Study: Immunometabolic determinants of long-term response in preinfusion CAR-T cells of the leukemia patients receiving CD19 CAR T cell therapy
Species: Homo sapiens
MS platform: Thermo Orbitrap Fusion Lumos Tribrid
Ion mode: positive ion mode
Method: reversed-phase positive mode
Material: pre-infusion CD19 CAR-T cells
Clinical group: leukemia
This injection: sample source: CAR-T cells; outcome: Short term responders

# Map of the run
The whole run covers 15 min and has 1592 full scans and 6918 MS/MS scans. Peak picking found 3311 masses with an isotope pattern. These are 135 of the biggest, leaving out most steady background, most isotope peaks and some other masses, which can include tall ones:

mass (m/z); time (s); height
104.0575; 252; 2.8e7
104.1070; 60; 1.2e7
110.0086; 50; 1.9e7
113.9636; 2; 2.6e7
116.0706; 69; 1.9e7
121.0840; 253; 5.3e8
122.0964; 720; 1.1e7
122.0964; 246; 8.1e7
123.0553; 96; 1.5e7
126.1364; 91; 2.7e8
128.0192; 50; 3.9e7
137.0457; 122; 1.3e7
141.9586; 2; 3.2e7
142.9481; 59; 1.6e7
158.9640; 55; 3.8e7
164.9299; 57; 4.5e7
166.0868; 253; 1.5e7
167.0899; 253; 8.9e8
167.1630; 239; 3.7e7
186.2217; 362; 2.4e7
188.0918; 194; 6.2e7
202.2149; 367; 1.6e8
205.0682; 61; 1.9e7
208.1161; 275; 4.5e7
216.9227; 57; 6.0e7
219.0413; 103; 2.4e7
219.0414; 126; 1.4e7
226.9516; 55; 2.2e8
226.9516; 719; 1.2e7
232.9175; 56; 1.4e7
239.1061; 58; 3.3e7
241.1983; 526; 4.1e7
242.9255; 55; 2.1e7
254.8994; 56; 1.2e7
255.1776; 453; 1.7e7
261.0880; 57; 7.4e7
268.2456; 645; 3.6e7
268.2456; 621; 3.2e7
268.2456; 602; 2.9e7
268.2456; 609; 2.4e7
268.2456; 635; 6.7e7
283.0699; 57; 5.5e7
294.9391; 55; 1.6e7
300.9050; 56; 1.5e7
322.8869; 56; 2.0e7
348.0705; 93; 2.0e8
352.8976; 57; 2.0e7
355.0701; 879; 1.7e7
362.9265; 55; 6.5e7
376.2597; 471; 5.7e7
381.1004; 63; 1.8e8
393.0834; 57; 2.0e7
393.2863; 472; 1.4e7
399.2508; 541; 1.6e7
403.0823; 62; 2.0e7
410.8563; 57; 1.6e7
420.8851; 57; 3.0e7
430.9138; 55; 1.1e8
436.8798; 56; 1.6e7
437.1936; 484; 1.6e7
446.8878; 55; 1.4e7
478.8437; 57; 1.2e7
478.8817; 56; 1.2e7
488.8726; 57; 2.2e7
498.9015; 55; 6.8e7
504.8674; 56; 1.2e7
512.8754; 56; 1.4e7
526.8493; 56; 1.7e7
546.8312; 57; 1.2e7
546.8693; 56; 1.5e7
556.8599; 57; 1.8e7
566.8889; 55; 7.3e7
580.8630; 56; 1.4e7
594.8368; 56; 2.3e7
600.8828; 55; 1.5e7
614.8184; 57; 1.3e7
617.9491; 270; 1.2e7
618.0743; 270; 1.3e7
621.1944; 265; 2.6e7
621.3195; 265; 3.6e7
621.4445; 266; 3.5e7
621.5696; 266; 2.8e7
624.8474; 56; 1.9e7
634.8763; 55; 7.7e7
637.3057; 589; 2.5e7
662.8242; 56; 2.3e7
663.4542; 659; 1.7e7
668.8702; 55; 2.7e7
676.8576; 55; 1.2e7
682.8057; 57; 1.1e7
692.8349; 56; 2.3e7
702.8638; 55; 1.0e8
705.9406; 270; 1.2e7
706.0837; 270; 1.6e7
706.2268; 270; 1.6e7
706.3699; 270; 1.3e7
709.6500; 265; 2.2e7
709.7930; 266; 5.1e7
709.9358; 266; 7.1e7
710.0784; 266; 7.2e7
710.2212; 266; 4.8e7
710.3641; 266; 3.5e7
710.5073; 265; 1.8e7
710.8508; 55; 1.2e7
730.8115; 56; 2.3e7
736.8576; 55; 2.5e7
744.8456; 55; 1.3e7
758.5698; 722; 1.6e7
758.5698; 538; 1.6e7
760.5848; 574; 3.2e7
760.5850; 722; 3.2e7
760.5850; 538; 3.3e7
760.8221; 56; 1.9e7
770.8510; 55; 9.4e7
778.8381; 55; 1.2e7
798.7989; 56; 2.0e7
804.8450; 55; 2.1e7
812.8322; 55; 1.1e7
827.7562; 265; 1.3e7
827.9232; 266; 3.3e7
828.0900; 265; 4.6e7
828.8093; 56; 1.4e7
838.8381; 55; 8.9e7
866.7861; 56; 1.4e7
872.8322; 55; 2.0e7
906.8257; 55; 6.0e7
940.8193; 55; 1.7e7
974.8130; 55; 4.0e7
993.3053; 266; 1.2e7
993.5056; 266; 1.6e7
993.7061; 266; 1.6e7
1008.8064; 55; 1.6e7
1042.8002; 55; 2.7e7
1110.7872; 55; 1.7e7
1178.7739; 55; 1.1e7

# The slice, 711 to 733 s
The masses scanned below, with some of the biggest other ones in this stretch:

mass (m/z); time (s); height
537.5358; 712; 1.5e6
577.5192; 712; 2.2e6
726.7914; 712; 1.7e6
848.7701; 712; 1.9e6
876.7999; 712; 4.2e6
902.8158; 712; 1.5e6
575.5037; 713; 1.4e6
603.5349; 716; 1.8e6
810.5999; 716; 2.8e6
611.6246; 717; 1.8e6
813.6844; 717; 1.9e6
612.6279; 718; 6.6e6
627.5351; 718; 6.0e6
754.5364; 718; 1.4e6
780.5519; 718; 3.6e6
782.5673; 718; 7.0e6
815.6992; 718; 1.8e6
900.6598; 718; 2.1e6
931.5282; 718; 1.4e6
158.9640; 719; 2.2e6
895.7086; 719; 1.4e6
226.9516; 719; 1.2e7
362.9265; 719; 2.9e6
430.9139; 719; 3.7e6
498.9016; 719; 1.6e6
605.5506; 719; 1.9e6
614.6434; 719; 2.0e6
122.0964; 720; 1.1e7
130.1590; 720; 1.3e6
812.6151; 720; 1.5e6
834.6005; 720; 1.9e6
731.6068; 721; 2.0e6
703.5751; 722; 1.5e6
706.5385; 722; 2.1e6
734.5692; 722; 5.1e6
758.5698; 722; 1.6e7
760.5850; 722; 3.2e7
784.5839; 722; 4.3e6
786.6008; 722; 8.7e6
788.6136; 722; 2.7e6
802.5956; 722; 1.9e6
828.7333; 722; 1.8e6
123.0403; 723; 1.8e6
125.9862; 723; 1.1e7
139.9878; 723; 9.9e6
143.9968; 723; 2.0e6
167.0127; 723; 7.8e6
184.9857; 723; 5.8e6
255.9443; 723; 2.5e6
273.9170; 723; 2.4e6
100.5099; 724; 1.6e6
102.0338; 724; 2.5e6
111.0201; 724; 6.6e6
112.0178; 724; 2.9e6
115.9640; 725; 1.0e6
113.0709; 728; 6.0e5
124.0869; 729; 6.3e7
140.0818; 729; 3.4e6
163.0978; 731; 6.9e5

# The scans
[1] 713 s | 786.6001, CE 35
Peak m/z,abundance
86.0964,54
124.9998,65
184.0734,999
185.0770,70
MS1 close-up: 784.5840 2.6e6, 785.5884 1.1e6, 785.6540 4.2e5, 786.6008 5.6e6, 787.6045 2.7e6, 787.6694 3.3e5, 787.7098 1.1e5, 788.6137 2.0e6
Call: Lipid: PC 36:2 (C44H84NO8P, [M+H]+).
Peak assignments: 184.0734 C5H15NO4P+ | 124.9998 C2H6O4P+ | 86.0964 C5H12N+

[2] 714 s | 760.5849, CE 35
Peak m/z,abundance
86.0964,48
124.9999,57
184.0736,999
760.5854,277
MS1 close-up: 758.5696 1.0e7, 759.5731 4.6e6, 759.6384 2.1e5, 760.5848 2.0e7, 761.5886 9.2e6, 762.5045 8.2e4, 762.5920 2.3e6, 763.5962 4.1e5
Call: Ion C42H83NO8P+, likely [M+H]+ of C42H82NO8P; structure open.
Peak assignments: 760.5854 C42H83NO8P+ precursor | 184.0736 C5H15NO4P+ | 124.9999 C2H6O4P+ | 86.0964 C5H12N+

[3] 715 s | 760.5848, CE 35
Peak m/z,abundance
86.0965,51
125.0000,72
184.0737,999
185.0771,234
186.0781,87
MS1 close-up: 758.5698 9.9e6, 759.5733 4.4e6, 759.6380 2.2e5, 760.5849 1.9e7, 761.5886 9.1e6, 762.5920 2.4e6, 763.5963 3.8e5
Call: Level 3: PC 34:1 | C42H82NO8P | [M+H]+.
Peak assignments: 184.0737 C5H15NO4P+ | 125.0000 C2H6O4P+ | 86.0965 C5H12N+

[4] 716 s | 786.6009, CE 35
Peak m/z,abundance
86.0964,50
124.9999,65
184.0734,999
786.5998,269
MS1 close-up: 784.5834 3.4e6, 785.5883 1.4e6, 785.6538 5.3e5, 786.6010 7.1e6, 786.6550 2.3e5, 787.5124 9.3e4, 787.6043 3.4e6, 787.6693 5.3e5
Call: Composition C44H85NO8P+; not identified further.
Peak assignments: 786.5998 C44H85NO8P+ precursor | 184.0734 C5H15NO4P+ | 124.9999 C2H6O4P+ | 86.0964 C5H12N+

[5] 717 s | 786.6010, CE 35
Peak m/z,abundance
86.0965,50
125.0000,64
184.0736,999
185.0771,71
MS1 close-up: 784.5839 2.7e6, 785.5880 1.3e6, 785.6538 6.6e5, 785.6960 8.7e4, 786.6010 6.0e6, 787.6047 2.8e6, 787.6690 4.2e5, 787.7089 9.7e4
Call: Fragments are those of a phosphatidylcholine. Mass fits PC 36:2, C44H84NO8P, as [M+H]+.
Peak assignments: 184.0736 C5H15NO4P+ | 125.0000 C2H6O4P+ | 86.0965 C5H12N+

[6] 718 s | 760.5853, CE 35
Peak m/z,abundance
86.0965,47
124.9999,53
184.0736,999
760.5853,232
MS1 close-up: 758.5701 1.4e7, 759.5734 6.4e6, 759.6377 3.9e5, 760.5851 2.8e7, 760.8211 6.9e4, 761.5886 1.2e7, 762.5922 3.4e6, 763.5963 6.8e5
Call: Ion C42H83NO8P+, likely [M+H]+ of C42H82NO8P; structure open.
Peak assignments: 760.5853 C42H83NO8P+ precursor | 184.0736 C5H15NO4P+ | 124.9999 C2H6O4P+ | 86.0965 C5H12N+

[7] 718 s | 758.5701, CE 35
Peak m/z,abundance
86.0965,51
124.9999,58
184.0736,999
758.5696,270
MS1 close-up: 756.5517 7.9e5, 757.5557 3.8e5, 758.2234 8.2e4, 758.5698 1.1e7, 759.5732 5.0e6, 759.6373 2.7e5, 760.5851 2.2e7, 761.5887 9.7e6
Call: Lipid PC 34:2 (C42H80NO8P, [M+H]+); chains and positions are not fixed.
Peak assignments: 758.5696 C42H81NO8P+ precursor | 184.0736 C5H15NO4P+ | 124.9999 C2H6O4P+ | 86.0965 C5H12N+

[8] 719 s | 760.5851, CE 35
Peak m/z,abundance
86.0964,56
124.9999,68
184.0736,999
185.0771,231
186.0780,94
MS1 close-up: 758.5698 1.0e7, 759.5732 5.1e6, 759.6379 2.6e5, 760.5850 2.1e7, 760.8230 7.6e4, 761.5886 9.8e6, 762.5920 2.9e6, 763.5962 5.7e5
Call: phosphatidylcholine; PC 34:1; C42H82NO8P; [M+H]+.
Peak assignments: 184.0736 C5H15NO4P+ | 124.9999 C2H6O4P+ | 86.0964 C5H12N+

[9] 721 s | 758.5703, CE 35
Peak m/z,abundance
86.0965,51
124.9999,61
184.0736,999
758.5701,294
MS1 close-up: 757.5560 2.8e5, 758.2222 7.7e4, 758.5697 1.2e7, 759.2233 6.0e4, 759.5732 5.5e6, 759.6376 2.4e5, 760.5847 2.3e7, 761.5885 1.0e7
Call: Lipid PC 34:2 (C42H80NO8P, [M+H]+); chains and positions are not fixed.
Peak assignments: 758.5701 C42H81NO8P+ precursor | 184.0736 C5H15NO4P+ | 124.9999 C2H6O4P+ | 86.0965 C5H12N+

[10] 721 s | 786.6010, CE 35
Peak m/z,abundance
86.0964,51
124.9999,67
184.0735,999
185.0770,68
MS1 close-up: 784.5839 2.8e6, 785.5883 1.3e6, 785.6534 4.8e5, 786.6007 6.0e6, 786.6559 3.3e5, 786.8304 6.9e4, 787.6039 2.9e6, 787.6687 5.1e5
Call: Level 3: PC 36:2 | C44H84NO8P | [M+H]+.
Peak assignments: 184.0735 C5H15NO4P+ | 124.9999 C2H6O4P+ | 86.0964 C5H12N+

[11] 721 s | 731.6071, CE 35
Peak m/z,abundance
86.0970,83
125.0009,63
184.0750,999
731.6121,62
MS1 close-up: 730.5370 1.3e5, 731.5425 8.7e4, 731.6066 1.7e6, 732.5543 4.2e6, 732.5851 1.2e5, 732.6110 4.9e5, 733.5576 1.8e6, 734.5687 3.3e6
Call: Composition C41H84N2O6P+; not identified further.
Peak assignments: 731.6121 C41H84N2O6P+ precursor | 184.0750 C12H10NO+ | 86.0970 C5H12N+

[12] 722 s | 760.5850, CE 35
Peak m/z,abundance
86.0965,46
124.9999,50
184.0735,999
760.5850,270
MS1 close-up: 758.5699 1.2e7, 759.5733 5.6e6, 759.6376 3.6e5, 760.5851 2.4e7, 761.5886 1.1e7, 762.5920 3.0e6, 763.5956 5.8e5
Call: Ion C42H83NO8P+, likely [M+H]+ of C42H82NO8P; structure open.
Peak assignments: 760.5850 C42H83NO8P+ precursor | 184.0735 C5H15NO4P+ | 124.9999 C2H6O4P+ | 86.0965 C5H12N+

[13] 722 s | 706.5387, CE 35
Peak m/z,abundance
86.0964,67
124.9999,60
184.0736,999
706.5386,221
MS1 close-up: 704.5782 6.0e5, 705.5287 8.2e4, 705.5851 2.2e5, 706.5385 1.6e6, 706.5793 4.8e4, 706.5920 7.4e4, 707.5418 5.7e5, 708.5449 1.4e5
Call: Ion C38H77NO8P+, likely [M+H]+ of C38H76NO8P; structure open. Likely class: Glycerophospholipids.
Peak assignments: 706.5386 C38H77NO8P+ precursor | 184.0736 C5H15NO4P+ | 124.9999 C2H6O4P+ | 86.0964 C5H12N+

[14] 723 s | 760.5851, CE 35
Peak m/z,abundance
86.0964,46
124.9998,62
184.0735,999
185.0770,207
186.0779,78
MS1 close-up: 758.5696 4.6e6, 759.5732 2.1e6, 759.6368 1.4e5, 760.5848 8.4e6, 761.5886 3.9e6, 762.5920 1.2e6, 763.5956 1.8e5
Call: Level 3: PC 34:1 | C42H82NO8P | [M+H]+.
Peak assignments: 184.0735 C5H15NO4P+ | 124.9998 C2H6O4P+ | 86.0964 C5H12N+

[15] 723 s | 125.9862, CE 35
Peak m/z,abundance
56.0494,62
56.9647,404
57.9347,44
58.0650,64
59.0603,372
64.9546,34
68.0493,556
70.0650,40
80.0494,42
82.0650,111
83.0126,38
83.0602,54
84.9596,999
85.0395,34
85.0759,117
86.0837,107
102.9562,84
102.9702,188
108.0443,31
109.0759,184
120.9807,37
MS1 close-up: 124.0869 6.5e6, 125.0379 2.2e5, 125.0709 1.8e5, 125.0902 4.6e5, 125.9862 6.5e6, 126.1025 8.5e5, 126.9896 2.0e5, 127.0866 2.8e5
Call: Reads as inorganic or metal-containing ion. This scan alone may not settle the call.

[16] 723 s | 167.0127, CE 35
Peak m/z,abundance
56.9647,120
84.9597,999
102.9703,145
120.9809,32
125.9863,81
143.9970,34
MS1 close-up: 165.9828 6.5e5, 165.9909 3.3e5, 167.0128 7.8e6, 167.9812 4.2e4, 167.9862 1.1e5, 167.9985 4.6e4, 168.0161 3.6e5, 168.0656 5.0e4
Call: Reads as calcium adduct ion (CaC5H7N2O2+).

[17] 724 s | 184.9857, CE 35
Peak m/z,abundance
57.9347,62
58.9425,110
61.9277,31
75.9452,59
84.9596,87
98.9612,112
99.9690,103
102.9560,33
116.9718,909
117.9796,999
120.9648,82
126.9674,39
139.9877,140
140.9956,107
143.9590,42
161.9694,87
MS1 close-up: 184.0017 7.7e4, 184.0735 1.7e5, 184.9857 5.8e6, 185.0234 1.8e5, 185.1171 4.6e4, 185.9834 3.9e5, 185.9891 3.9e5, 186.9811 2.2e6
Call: Reads as inorganic or metal-containing ion.

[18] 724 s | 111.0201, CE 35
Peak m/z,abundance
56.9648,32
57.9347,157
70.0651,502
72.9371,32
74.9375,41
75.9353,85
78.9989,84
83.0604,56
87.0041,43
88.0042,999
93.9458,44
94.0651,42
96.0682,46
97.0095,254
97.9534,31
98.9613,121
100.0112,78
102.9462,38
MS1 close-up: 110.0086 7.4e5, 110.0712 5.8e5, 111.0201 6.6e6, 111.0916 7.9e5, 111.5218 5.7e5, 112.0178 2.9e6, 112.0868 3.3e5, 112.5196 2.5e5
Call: No annotation.

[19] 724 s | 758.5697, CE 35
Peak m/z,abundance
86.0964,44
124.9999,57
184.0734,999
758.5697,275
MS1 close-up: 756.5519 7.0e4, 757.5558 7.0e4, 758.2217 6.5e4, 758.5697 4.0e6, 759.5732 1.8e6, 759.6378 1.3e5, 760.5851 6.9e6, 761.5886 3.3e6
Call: Lipid PC 34:2 (C42H80NO8P, [M+H]+); chains and positions are not fixed.
Peak assignments: 758.5697 C42H81NO8P+ precursor | 184.0734 C5H15NO4P+ | 124.9999 C2H6O4P+ | 86.0964 C5H12N+

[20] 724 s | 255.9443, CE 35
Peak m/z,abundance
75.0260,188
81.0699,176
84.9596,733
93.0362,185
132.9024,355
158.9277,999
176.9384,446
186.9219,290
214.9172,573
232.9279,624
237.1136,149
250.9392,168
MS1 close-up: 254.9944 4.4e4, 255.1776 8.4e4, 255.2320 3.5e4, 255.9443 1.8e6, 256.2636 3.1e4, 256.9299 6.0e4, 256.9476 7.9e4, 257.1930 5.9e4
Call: Reads as inorganic or metal-containing ion.

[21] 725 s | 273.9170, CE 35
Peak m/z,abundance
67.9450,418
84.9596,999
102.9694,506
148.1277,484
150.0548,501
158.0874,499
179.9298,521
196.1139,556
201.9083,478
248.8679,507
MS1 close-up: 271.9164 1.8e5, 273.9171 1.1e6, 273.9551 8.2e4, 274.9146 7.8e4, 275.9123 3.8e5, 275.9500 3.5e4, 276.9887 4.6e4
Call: Reads as inorganic or metal-containing ion.

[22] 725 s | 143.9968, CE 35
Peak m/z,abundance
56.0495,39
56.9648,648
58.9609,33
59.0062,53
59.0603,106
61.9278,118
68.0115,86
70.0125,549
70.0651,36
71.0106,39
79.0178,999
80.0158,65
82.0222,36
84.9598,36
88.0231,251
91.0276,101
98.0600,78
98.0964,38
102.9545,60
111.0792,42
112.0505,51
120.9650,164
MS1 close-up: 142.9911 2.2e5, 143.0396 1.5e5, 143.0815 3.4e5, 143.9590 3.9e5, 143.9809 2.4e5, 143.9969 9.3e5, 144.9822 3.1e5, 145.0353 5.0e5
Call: Small ions: 79.0178 C5H3O+.

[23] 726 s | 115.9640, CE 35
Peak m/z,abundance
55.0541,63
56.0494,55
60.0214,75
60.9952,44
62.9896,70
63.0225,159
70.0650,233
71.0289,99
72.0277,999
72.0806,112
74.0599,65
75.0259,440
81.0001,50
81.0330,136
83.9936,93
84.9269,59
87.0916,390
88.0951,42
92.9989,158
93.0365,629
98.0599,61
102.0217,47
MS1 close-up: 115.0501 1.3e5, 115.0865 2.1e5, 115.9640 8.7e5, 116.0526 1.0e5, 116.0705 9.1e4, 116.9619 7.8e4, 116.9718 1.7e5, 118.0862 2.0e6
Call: Unknown.

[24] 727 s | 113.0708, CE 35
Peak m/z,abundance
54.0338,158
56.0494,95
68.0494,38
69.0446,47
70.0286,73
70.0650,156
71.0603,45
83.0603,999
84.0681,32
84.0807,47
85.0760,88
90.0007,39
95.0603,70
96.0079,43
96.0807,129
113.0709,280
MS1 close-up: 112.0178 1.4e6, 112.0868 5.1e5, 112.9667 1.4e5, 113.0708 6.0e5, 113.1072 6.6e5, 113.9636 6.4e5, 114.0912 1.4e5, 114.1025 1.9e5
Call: Ion C5H9N2O+, likely [M+H]+ of C5H8N2O; structure open. The spectrum may be mixed.
Peak assignments: 113.0709 C5H9N2O+ precursor | 95.0603 C5H7N2+ loss of H2O | 85.0760 C4H9N2+ loss of CO | 83.0603 C4H7N2+ loss of CH2O | 71.0603 C3H7N2+ loss of C2H2O | 70.0650 C4H8N+ loss of HNCO | 70.0286 C3H4NO+ loss of C2H5N | 69.0446 C3H5N2+ loss of C2H4O | 56.0494 C3H6N+ loss of C2H3NO | 54.0338 C3H4N+ loss of C2H5NO

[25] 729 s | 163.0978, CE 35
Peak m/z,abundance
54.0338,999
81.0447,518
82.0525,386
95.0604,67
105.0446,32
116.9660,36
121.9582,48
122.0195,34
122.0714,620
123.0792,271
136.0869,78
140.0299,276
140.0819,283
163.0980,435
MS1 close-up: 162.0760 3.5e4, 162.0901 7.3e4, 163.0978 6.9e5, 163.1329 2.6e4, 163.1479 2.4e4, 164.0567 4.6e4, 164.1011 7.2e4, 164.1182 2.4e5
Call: Composition C8H11N4+; not identified further.
Peak assignments: 163.0980 C8H11N4+ precursor | 136.0869 C7H10N3+ loss of HCN | 123.0792 C6H9N3+• | 122.0714 C6H8N3+ loss of C2H3N | 95.0604 C5H7N2+ loss of C3H4N2 | 81.0447 C4H5N2+ loss of C4H6N2 | 54.0338 C3H4N+

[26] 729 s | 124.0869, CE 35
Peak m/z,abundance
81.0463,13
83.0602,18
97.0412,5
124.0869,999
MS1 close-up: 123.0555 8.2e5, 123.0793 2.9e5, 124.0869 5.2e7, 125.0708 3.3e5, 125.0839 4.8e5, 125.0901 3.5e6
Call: Composition C6H10N3+; not identified further.
Peak assignments: 124.0869 C6H10N3+ precursor | 83.0602 C4H7N2+ loss of C2H3N

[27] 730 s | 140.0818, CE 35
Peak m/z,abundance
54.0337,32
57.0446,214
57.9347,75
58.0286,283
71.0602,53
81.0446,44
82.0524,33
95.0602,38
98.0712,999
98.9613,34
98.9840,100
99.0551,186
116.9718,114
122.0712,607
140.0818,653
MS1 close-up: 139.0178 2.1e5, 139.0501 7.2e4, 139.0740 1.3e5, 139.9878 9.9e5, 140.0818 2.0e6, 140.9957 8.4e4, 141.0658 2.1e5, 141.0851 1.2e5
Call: Composition C6H10N3O+; not identified further.
Peak assignments: 140.0818 C6H10N3O+ precursor | 122.0712 C6H8N3+ loss of H2O | 99.0551 C4H7N2O+ loss of C2H3N | 98.0712 C4H8N3+ loss of C2H2O | 81.0446 C4H5N2+ loss of C2H5NO | 71.0602 C3H7N2+ loss of C3H3NO | 58.0286 C2H4NO+ loss of C4H6N2 | 57.0446 C2H5N2+ loss of C4H5NO

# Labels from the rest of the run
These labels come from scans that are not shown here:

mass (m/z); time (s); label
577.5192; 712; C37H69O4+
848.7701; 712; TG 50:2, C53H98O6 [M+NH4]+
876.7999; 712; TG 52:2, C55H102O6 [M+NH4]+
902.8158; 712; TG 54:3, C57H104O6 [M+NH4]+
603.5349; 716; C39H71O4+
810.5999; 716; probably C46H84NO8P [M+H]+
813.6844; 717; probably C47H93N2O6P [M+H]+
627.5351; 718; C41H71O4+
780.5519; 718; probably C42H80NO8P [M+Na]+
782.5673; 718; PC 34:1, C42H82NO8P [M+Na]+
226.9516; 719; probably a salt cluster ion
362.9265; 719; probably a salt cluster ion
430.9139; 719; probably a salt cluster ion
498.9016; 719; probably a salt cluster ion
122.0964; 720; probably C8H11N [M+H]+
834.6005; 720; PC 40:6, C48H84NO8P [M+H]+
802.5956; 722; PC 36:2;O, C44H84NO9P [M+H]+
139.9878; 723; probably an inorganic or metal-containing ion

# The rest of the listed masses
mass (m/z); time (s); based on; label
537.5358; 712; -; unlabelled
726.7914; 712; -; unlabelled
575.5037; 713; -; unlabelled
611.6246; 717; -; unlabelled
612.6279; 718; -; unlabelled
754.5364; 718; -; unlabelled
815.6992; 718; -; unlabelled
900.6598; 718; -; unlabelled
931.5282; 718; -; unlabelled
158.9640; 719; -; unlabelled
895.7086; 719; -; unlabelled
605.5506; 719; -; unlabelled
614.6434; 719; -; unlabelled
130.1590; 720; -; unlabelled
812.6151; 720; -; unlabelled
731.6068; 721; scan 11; C41H84N2O6P+
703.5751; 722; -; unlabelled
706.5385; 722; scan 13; probably C38H76NO8P [M+H]+
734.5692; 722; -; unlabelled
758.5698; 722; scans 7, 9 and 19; PC 34:2, C42H80NO8P [M+H]+
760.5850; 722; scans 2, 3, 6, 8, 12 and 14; PC 34:1, C42H82NO8P [M+H]+
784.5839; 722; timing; probably [M+H-H2O]+ of the molecule that gives 802.5956 (PC 36:2;O)
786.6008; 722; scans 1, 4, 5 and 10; PC 36:2, C44H84NO8P [M+H]+
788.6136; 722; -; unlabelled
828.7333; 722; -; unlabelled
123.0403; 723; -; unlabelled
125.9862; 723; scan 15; probably an inorganic or metal-containing ion
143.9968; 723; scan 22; unlabelled
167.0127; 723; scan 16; probably a calcium adduct ion
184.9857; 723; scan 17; probably an inorganic or metal-containing ion
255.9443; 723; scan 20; probably an inorganic or metal-containing ion
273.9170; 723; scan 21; probably an inorganic or metal-containing ion
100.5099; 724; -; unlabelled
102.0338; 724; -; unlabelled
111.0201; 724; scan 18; unlabelled
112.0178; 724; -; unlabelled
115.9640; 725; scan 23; unlabelled
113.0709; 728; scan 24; probably C5H8N2O [M+H]+ (the spectrum may be mixed)
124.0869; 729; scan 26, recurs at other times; C6H10N3+ (perhaps background, or a peak's tail)
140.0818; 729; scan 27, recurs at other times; C6H10N3O+ (perhaps background, or a peak's tail)
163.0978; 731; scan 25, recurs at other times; C8H11N4+ (perhaps background, or a peak's tail)

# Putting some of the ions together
- At 722 s, 2 masses probably come from one molecule, PC 36:2;O (C44H84NO9P): 802.5956 [M+H]+ and 784.5839 [M+H-H2O]+.